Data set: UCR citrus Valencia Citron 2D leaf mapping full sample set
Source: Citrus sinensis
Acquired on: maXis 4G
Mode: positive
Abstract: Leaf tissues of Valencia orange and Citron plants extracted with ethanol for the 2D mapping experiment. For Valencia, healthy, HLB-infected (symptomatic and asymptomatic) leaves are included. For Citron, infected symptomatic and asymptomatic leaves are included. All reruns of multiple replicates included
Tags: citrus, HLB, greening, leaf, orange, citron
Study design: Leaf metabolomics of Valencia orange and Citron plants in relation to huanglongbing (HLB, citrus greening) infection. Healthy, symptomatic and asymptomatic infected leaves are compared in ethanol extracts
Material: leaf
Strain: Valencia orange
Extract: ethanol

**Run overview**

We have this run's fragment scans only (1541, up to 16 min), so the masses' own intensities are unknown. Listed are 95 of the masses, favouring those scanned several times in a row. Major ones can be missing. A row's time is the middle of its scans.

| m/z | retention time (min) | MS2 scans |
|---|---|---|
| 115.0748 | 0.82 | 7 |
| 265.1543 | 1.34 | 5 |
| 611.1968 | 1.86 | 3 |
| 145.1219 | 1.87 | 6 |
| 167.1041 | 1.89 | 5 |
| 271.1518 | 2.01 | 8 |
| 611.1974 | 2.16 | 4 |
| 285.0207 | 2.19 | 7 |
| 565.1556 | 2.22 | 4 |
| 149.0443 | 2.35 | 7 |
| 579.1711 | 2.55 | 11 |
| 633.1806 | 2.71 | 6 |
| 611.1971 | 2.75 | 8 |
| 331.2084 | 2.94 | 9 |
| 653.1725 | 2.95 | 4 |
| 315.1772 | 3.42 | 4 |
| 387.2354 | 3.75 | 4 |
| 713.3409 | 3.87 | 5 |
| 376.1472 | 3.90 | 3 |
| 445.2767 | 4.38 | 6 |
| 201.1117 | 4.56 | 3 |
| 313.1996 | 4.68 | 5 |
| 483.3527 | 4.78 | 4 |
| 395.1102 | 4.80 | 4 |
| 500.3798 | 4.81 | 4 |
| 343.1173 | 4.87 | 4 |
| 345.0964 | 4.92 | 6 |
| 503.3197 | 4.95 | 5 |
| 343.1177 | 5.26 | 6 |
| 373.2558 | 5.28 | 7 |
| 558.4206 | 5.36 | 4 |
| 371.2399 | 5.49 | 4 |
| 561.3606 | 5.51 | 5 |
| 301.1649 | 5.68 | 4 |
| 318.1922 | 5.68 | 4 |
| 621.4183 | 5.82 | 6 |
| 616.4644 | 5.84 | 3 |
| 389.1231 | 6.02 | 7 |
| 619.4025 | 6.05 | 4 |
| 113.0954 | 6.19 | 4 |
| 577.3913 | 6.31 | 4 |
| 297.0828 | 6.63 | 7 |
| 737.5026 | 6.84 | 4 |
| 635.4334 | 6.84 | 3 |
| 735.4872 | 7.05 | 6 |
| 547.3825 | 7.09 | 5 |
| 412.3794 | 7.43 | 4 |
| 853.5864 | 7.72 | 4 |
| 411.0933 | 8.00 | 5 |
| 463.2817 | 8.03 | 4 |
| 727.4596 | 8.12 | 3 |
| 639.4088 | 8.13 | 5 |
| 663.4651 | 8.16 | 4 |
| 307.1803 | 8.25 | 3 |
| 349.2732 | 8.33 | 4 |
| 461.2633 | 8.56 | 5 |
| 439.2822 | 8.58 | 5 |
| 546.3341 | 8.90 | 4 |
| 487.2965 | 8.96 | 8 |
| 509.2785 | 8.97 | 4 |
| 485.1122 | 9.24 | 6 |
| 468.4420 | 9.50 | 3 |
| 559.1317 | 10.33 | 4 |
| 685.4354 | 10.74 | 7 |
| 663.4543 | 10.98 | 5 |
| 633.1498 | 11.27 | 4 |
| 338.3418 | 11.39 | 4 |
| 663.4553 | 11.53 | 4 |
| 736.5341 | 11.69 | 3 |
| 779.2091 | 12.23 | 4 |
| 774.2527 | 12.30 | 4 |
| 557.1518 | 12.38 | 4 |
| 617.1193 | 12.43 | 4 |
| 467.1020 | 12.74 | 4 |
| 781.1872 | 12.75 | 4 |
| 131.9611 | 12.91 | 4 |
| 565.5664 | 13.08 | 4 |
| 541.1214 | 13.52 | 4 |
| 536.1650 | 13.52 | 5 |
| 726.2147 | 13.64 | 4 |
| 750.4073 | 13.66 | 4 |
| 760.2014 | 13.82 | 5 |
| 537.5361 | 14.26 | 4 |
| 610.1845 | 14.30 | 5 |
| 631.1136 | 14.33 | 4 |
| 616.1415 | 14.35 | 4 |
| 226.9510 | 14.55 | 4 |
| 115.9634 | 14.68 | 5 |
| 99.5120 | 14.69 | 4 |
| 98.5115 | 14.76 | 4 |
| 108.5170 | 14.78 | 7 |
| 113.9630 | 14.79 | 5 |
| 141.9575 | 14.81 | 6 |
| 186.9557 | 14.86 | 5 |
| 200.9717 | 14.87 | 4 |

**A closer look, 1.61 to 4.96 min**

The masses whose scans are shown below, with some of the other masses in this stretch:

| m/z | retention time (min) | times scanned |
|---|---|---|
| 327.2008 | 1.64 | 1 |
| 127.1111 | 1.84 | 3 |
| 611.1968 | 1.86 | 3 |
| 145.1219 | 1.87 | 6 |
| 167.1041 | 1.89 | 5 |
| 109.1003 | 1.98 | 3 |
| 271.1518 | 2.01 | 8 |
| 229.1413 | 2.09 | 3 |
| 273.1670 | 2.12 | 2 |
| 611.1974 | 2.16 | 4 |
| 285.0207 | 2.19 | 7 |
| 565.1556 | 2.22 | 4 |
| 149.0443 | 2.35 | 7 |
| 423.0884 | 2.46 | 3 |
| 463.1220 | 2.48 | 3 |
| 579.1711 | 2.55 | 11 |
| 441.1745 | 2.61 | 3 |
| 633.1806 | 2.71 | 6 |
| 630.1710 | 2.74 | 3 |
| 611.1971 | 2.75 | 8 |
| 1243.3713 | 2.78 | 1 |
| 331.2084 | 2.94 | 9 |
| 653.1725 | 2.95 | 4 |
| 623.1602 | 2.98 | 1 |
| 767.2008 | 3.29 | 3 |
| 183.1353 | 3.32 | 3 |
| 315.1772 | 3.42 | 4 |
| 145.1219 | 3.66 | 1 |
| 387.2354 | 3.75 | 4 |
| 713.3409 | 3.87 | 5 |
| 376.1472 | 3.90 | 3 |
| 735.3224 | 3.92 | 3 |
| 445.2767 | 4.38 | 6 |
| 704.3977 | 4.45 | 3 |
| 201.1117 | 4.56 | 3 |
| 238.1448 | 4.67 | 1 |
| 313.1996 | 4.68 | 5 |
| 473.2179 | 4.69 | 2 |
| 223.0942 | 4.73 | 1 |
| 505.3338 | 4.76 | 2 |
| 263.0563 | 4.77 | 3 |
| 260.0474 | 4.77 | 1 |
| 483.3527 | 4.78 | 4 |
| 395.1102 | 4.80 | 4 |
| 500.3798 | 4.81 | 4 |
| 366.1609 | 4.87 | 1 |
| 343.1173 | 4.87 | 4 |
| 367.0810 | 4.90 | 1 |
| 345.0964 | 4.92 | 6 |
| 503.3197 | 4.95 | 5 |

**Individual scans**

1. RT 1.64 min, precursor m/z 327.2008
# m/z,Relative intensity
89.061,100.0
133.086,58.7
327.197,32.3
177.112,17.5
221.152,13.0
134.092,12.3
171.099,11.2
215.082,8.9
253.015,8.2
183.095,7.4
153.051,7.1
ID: heptaethylene glycol, OCCOCCOCCOCCOCCOCCOCCO; C14H30O8, [M+H]+. No standard was run.
Peaks:
- 89.061 C4H9O2+ (piece *CCOCCO)
- 133.086 C6H13O3+ (piece *CCOCCOCCO)
- 177.112 C8H17O4+ (piece *CCOCCOCCOCCO)
- 327.197 precursor
Ranked candidates for C14H30O8 [M+H]+:
- heptaethylene glycol, OCCOCCOCCOCCOCCOCCOCCO, p=0.94
- none of these, p=0.06

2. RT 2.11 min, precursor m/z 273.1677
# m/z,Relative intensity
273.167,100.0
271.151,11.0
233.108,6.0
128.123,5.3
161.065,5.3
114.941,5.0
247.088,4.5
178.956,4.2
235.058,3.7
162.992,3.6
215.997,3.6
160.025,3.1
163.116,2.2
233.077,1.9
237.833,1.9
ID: Best ion formula, uncertain: C12H26NaO5+. This ion alone may not settle the call.

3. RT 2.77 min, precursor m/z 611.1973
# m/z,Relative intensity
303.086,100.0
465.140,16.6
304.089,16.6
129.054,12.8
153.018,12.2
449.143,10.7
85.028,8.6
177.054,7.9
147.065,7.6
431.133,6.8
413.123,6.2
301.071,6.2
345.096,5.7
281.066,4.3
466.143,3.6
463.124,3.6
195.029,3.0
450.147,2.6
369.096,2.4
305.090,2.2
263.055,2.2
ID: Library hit: Hesperidin; C28H34O15; [M+H]+; COc1ccc(C2CC(=O)c3c(O)cc(OC4OC(COC5OC(C)C(O)C(O)C5O)C(O)C(O)C4O)cc3O2)cc1O. The spectrum does not separate it from 7-[(2-O-alpha-L-Rhamnopyranosyl-beta-D-glucopyranosyl)oxy]-4',5-dihydroxy-3'-methoxyflavanone (COc1cc(C2CC(=O)c3c(O)cc(OC4OC(CO)C(O)C(O)C4OC4OC(C)C(O)C(O)C4O)cc3O2)ccc1O).
Peaks:
- 85.028 C4H5O2+
- 129.054 C6H9O3+
- 147.065 C6H11O4+
- 153.018 C7H5O4+
- 177.054 C10H9O3+
- 195.029 C9H7O5+
- 263.055 C13H11O6+
- 303.086 C16H15O6+
- 345.096 C18H17O7+
- 369.096 C20H17O7+
- 413.123 C22H21O8+
- 431.133 C22H23O9+
- 449.143 C22H25O10+
- 465.140 C22H25O11+

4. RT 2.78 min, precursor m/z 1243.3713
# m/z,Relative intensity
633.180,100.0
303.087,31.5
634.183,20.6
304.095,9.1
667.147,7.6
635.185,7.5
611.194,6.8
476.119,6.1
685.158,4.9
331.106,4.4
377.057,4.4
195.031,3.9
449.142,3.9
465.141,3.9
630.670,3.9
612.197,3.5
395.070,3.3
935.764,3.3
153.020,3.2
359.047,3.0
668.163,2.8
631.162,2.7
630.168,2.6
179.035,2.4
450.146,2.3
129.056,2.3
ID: Appears at about the same time as scan 3, and the two masses fit one molecule, C28H34O15, as [M+H]+ there and [2M+Na]+ here. That would make the ion C56H68NaO30+.

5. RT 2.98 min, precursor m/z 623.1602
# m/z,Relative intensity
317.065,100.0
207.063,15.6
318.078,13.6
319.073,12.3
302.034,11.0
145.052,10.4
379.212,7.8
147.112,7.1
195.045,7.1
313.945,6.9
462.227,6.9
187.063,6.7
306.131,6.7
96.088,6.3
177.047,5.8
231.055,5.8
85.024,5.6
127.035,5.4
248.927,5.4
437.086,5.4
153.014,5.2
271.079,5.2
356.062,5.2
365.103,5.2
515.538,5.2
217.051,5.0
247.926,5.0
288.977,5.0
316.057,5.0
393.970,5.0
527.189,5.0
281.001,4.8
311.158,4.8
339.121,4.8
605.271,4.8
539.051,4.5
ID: The ion is C28H31O16+.
Peaks:
- 195.045 C13H7O2+
- 271.079 C12H15O7+
- 317.065 C16H13O7+
- 339.121 C20H19O5+
- 365.103 C21H17O6+

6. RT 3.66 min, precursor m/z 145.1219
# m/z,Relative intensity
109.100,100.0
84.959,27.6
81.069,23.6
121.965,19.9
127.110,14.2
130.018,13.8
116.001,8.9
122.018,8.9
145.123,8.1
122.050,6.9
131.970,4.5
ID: Ion C8H17O2+, likely [M+H]+ of C8H16O2; structure open. A better scan would help confirm this.
Peaks:
- 81.069 C6H9+
- 109.100 C8H13+
- 145.123 precursor

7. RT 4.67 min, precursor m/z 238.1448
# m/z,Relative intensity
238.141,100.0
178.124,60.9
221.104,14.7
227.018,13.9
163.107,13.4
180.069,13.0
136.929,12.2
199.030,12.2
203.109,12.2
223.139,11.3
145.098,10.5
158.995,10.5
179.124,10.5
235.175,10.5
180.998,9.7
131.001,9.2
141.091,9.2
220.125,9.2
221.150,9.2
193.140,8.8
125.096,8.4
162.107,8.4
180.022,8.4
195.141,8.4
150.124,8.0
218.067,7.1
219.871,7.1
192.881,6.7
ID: The ion is C13H20NO3+. A better scan would help confirm this.

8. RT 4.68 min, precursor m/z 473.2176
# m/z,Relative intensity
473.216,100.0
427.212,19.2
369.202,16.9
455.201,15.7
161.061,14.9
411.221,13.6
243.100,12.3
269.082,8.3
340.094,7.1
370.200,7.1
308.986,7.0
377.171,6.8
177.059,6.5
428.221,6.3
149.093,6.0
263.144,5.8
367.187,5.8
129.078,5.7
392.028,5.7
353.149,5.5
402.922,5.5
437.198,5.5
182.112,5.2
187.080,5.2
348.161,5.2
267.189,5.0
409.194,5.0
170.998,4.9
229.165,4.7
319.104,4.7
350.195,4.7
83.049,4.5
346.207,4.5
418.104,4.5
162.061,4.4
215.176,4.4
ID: Best ion formula, uncertain: C26H33O8+.

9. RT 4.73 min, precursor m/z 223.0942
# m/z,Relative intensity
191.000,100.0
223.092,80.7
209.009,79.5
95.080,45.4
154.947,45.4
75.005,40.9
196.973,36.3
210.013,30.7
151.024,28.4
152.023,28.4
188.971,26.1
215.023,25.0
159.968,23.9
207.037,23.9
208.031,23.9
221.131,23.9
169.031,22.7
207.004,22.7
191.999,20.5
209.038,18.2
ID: Likely siloxane background ion. A better scan would help confirm this.

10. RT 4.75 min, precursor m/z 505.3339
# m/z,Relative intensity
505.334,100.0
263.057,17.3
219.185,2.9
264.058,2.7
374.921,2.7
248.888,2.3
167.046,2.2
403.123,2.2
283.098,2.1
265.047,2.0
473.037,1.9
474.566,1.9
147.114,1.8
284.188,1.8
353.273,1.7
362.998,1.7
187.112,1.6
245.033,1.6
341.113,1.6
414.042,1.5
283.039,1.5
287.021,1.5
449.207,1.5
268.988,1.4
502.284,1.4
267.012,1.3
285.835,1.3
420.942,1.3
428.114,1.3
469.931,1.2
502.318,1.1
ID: Best ion formula, uncertain: C24H50NaO9+. This ion alone may not settle the call.

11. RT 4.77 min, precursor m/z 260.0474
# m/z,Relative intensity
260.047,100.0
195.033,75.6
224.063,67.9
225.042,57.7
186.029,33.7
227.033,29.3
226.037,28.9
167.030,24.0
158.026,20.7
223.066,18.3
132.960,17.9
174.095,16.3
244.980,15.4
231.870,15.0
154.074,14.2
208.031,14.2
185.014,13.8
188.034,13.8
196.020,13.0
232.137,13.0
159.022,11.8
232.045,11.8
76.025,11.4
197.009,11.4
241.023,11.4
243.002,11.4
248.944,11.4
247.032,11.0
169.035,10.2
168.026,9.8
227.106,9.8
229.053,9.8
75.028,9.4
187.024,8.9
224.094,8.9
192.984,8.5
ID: Best ion formula, uncertain: C12H10N3O2S+. A better scan would help confirm this. Some main peaks are unassigned, so the spectrum may be mixed.

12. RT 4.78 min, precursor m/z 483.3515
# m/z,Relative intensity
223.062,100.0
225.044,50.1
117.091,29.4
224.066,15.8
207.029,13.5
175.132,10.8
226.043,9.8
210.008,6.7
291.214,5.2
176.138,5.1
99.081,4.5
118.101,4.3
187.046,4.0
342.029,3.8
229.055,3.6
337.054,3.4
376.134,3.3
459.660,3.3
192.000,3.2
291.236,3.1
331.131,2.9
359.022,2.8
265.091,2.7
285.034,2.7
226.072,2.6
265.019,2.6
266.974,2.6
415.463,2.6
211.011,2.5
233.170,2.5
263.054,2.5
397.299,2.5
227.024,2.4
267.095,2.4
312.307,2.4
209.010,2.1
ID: Likely siloxane background ion.

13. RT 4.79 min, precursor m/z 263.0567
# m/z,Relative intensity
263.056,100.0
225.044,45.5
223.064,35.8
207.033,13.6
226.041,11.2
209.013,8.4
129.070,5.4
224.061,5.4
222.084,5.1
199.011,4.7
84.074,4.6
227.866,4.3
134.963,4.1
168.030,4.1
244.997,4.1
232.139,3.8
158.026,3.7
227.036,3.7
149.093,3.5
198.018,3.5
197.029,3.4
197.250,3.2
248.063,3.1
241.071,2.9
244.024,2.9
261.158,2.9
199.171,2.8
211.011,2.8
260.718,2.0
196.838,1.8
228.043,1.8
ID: Likely siloxane background ion.

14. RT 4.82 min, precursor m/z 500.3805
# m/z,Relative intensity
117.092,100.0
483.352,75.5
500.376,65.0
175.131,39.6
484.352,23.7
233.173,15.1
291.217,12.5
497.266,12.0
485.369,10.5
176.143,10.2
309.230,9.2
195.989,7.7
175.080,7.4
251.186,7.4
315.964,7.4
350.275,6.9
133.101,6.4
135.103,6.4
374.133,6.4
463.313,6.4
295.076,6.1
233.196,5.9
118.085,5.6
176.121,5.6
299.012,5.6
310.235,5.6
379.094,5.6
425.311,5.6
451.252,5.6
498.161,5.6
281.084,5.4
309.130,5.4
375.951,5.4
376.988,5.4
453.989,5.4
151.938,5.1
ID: Best ion formula, uncertain: C24H54NO9+.

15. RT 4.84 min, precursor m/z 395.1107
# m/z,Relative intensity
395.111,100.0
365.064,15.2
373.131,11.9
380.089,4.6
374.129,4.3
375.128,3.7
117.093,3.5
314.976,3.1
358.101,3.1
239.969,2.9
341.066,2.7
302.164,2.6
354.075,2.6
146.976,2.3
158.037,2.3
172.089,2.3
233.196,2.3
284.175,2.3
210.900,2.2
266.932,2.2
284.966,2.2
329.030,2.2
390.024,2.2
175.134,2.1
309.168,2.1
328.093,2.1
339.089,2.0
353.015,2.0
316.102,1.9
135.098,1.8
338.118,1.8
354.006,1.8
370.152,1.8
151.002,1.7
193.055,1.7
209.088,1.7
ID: Ion C20H20NaO7+, likely [M+Na]+ of C20H20O7; structure open.

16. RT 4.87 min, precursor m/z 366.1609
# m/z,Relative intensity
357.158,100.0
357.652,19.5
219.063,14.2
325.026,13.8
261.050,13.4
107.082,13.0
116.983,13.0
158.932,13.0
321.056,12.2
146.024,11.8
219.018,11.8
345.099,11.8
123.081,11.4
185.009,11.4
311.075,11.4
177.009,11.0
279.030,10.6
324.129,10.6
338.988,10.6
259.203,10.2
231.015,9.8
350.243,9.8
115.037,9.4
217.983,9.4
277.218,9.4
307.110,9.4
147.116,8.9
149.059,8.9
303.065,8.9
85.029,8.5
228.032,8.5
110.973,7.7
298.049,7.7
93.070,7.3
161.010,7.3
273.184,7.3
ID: Formula: undetermined. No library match.

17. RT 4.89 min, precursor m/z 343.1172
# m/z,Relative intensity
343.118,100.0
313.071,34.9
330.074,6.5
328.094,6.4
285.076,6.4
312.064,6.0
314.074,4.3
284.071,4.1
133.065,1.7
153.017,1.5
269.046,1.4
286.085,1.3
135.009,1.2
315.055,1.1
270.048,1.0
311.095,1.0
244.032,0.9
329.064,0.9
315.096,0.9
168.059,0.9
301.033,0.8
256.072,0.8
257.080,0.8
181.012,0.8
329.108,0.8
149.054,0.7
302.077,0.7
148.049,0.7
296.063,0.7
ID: Likely 6-Demethoxytangeretin, COc1ccc(-c2cc(=O)c3c(OC)cc(OC)c(OC)c3o2)cc1 or a close isomer (C19H18O6, [M+H]+).
Peaks:
- 133.065 C9H9O+
- 153.017 C7H5O4+
- 285.076 C16H13O5+
- 313.071 C17H13O6+
- 343.118 precursor
Ranked candidates for C19H18O6 [M+H]+:
- 6-Demethoxytangeretin, COc1ccc(-c2cc(=O)c3c(OC)cc(OC)c(OC)c3o2)cc1, p=0.23
- Scutellarein tetramethyl ether, COc1ccc(-c2cc(=O)c3c(OC)c(OC)c(OC)cc3o2)cc1, p=0.11
- COc1ccc(-c2coc3c(OC)c(OC)cc(OC)c3c2=O)cc1, p=0.04
- none of these, p=0.62

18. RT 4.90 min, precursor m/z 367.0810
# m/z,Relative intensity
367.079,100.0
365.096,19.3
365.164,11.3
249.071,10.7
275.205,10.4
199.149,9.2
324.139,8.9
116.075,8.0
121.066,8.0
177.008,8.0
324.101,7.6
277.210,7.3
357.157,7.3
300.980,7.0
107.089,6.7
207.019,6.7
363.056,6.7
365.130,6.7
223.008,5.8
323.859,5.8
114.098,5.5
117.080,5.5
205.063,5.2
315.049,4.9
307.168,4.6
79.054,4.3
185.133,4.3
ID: Best ion formula, uncertain: C18H16NaO7+. A better scan would help confirm this.

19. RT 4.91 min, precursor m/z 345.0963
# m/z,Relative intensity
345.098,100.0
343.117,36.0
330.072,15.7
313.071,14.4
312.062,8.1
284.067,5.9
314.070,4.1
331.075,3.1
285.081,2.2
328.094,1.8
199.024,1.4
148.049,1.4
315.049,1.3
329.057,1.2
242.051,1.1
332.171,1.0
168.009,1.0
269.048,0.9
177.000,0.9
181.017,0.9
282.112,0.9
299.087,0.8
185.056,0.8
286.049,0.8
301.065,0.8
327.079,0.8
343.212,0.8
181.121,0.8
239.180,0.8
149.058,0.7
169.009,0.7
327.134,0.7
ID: Ion C18H17O7+, likely [M+H]+ of C18H16O7; structure open. A better scan would help confirm this.
Peaks:
- 313.071 C17H13O6+
- 345.098 precursor
Ranked candidates for C18H16O7 [M+H]+:
- Cirsilineol, COc1cc(-c2cc(=O)c3c(O)c(OC)c(OC)cc3o2)ccc1O, p=0.07
- COc1cc(-c2coc3c(OC)c(O)cc(OC)c3c2=O)ccc1O, p=0.04
- COc1ccc(-c2oc3cc(O)cc(O)c3c(=O)c2OC)cc1OC, p=0.04
- none of these, p=0.85

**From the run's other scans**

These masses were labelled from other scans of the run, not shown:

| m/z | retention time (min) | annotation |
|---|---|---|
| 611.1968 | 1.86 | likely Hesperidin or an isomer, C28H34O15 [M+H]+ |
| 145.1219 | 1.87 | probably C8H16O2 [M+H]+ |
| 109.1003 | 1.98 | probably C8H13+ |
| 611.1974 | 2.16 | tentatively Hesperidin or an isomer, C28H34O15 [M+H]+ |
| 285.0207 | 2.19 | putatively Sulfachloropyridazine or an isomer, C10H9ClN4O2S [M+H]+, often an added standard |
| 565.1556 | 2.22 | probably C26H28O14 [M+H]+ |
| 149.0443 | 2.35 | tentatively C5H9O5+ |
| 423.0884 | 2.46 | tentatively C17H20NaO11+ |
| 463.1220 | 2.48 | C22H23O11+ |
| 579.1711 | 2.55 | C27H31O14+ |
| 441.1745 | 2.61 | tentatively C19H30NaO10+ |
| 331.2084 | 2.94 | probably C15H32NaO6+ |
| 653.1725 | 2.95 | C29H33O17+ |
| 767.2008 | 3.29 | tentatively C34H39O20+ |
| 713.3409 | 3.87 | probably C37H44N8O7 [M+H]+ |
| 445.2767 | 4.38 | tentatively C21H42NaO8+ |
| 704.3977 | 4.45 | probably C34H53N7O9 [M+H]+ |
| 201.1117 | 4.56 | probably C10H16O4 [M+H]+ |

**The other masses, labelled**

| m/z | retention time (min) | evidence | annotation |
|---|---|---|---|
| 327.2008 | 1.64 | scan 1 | heptaethylene glycol, C14H30O8 [M+H]+, usually a lab contaminant |
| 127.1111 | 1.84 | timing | probably [M+H-H2O]+ of the molecule that gives 145.1219 (C8H16O2) |
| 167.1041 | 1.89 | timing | probably [M+Na]+ of the molecule that gives 145.1219 (C8H16O2) |
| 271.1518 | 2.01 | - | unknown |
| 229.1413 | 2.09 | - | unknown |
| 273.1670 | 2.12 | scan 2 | tentatively C12H26NaO5+ |
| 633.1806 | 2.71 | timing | probably [M+Na]+ of the molecule that gives 611.1971 (putatively Hesperidin or an isomer) |
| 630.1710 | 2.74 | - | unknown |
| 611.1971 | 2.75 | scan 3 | putatively Hesperidin or an isomer, C28H34O15 [M+H]+ |
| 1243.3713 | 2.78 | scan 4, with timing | probably [2M+Na]+ of the molecule that gives 611.1971 (putatively Hesperidin or an isomer) |
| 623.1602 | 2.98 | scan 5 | C28H31O16+ |
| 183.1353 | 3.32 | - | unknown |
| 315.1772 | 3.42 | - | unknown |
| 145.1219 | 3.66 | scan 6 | probably C8H16O2 [M+H]+ |
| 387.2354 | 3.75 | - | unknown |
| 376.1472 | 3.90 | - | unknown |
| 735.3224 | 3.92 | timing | probably [M+Na]+ of the molecule that gives 713.3409 (C37H44N8O7) |
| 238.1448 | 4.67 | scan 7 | probably C13H20NO3+ |
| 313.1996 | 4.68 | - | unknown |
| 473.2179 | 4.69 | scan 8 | tentatively C26H33O8+ |
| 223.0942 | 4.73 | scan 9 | probably a siloxane background ion |
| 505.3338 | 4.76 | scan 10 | tentatively C24H50NaO9+ |
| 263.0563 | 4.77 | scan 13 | probably a siloxane background ion |
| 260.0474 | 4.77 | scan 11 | tentatively C12H10N3O2S+ (the spectrum may be mixed) |
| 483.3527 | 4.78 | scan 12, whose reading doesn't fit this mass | unknown |
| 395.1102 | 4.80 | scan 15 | probably C20H20O7 [M+Na]+ |
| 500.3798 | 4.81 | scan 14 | tentatively C24H54NO9+ |
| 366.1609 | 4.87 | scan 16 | unknown |
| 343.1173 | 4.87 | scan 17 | likely 6-Demethoxytangeretin or an isomer, C19H18O6 [M+H]+ |
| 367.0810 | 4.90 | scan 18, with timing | probably [M+Na]+ of the molecule that gives 345.0964 (C18H16O7) |
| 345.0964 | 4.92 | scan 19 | probably C18H16O7 [M+H]+ |
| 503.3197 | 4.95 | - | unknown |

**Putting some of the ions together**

- At 1.87 min, 3 masses probably come from one molecule, C8H16O2: 145.1219 [M+H]+, 167.1041 [M+Na]+ and 127.1111 [M+H-H2O]+.
- At 2.75 min, 3 masses probably come from one molecule, putatively Hesperidin or an isomer (C28H34O15): 611.1971 [M+H]+, 633.1806 [M+Na]+ and 1243.3713 [2M+Na]+.
- At 3.87 min, 2 masses probably come from one molecule, C37H44N8O7: 713.3409 [M+H]+ and 735.3224 [M+Na]+.
- At 4.92 min, 2 masses probably come from one molecule, C18H16O7: 345.0964 [M+H]+ and 367.0810 [M+Na]+.